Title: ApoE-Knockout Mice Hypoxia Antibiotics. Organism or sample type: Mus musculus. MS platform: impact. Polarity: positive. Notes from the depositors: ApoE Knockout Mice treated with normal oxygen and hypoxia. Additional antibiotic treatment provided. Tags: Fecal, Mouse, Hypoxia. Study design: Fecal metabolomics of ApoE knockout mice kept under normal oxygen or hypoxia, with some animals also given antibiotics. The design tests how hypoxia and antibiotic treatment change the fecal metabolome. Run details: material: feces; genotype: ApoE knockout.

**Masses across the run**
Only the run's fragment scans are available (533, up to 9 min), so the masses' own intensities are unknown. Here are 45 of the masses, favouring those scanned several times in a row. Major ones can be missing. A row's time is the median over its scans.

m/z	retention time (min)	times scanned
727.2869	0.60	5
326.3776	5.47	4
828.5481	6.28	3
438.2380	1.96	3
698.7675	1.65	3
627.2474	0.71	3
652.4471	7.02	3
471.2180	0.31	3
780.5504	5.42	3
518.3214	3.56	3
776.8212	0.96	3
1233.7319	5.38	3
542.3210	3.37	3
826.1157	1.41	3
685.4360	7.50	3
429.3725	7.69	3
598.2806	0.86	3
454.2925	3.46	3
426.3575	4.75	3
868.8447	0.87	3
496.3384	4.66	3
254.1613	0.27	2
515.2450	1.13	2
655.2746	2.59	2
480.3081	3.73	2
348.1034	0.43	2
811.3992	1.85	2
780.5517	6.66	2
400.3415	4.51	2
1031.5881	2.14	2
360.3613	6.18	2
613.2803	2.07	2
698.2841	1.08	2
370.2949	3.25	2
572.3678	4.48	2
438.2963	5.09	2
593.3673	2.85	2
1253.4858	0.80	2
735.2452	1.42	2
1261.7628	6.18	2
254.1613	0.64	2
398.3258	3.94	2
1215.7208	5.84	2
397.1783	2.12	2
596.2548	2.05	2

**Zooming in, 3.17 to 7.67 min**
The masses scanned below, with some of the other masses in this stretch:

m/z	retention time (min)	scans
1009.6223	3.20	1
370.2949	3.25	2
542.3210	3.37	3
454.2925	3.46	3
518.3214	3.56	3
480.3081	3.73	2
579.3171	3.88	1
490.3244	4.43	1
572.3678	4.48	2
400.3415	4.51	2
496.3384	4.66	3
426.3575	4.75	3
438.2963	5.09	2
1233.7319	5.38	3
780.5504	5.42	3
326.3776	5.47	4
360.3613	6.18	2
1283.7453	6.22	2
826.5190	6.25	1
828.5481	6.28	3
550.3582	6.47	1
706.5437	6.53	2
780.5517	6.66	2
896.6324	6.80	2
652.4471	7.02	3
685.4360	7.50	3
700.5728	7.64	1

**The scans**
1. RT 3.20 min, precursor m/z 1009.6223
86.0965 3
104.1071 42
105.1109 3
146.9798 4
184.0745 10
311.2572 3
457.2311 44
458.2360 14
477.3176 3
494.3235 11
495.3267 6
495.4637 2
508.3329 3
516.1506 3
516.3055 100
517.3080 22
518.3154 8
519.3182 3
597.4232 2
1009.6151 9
Ion formula probably C48H96N2NaO14P2+. (p = 0.54).
Assigned peaks:
  1009.6151 = C48H96N2NaO14P2+ precursor
  104.1071 = C5H14NO+

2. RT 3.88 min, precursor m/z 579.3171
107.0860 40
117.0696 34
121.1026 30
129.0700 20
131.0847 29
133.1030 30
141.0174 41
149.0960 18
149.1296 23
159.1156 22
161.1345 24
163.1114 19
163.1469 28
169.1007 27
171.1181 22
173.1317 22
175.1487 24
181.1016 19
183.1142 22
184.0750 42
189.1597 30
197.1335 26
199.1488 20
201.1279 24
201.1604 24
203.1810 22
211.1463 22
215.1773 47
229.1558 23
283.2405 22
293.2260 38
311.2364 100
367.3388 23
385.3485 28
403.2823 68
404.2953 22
By mass alone: 173.1317 C13H17+, 169.1007 C13H13+, 163.1114 C11H15O+, 149.0960 C10H13O+, 131.0847 C10H11+, 129.0700 C10H9+, 117.0696 C9H9+.

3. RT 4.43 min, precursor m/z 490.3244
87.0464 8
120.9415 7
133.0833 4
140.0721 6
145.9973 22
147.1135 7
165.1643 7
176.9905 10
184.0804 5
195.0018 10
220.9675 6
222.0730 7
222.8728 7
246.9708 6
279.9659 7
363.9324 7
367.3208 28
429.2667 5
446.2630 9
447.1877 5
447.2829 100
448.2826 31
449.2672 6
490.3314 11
Tentatively the lipid LPE O-18:0 (C23H50NO6P, [M+Na]+). This ion alone may not settle the call. (p = 0.65).
Assigned peaks:
  447.2829 = C21H45NaO6P+ (loss of C2H5N)
  446.2630 = C20H42NNaO6P+ (loss of C3H8)
  195.0018 = C3H9NaO6P+
  165.1643 = C12H21+
  145.9973 = C2H6NNaO3P+

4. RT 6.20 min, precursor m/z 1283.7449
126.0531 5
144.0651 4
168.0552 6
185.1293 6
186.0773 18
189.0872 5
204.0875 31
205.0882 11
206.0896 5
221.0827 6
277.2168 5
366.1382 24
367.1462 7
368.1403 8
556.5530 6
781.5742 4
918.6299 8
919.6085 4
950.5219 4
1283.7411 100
By mass alone: 168.0552 C10H6N3+, 144.0651 C6H10NO3+.

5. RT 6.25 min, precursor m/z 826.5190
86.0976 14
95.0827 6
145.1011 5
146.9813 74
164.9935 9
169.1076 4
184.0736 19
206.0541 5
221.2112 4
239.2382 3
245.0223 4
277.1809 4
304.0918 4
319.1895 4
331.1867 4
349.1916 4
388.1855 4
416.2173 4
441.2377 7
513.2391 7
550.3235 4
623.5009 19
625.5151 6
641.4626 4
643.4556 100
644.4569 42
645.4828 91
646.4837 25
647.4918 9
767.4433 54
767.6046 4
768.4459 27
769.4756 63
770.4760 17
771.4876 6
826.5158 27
Ion formula probably C42H78NNaO11P+. (p = 0.79).
Ranked candidates for C42H78NO11P [M+Na]+:
  CCCCCCCCCCCCCC(=O)OCC(COP(=O)([O-])OCC[N+](C)(C)C)OC(=O)CCCCCCC1C(=O)CC(O)C1C=CC(O)CCCCC, p=5%
  CCCCC=CCCCCCCCC(=O)OCC(COP(=O)([O-])OCC[N+](C)(C)C)OC(=O)CCCCCCC1C(O)CC(O)C1C=CC(O)CCCCC, p=4%
  CCCCCCCCCCCCCC(=O)OCC(COP(=O)([O-])OCC[N+](C)(C)C)OC(=O)CCCCCCC1C(O)CC(=O)C1C=CC(O)CCCCC, p=3%
  not listed, p=88%
Assigned peaks:
  826.5158 = C42H78NNaO11P+ precursor
  767.4433 = C39H69NaO11P+ (loss of C3H9N)
  643.4556 = C39H63O7+
  388.1855 = C16H32NNaO6P+
  304.0918 = C10H20NNaO6P+
  206.0541 = C5H14NNaO4P+
  146.9813 = C2H5NaO4P+
  145.1011 = C11H13+

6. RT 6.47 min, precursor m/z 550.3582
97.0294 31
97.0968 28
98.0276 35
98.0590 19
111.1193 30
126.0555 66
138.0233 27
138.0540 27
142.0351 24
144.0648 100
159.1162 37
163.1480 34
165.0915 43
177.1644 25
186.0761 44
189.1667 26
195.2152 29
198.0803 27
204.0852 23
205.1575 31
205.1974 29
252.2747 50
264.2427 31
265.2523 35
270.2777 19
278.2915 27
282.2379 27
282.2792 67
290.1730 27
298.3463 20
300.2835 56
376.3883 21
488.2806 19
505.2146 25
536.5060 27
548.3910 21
Ion formula probably C27H52NO10+.

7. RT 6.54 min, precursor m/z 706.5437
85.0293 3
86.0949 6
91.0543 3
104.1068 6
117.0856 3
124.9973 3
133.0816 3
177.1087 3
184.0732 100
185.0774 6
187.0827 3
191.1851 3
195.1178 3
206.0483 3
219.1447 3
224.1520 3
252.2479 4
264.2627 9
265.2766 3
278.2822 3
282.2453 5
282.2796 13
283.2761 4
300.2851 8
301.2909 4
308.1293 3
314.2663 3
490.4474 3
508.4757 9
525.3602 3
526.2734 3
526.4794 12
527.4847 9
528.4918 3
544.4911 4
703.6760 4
Precursor loses C6H12O6 to 526.4794. By mass alone: 104.1068 C5H14NO+.

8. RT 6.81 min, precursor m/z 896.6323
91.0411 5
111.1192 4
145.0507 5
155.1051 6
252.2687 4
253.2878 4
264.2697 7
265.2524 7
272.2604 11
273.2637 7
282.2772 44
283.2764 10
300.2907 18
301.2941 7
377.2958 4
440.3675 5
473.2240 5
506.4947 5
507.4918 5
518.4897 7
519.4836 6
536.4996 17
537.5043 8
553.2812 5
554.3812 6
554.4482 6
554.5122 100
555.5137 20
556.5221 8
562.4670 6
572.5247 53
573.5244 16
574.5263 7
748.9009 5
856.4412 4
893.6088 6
Precursor loses C12H20O10 to 572.5247. By mass alone: 145.0507 C7H5N4+.

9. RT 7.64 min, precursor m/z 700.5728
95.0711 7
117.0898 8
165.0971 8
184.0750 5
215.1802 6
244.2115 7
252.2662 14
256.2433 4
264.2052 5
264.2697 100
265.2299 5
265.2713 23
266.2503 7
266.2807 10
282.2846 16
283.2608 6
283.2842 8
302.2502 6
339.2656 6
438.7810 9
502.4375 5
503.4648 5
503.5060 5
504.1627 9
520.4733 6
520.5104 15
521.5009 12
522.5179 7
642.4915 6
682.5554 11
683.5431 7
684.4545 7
Ion formula C40H78NO8+; adduct and structure open.

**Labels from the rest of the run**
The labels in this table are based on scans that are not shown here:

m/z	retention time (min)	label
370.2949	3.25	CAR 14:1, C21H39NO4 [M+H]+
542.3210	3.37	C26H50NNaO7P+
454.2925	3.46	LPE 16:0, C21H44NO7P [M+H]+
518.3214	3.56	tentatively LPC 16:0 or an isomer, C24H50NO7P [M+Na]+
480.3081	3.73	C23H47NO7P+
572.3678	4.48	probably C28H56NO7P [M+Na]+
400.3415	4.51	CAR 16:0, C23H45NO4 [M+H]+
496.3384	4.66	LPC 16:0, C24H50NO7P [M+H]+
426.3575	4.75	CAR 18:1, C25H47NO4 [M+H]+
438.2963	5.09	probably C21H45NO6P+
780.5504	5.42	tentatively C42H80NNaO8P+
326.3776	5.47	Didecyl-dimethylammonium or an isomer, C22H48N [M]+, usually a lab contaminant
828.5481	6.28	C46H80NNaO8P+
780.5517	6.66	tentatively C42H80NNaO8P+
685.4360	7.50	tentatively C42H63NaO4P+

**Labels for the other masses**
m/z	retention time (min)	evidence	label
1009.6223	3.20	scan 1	tentatively C48H96N2NaO14P2+
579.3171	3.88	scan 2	unlabelled
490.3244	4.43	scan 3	tentatively LPE O-18:0, C23H50NO6P [M+Na]+
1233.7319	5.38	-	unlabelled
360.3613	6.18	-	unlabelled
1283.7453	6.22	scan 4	unlabelled
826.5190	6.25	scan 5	tentatively C42H78NNaO11P+
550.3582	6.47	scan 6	tentatively C27H52NO10+
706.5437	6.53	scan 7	unlabelled
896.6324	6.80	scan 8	unlabelled
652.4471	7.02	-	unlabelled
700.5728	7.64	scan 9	probably C40H78NO8+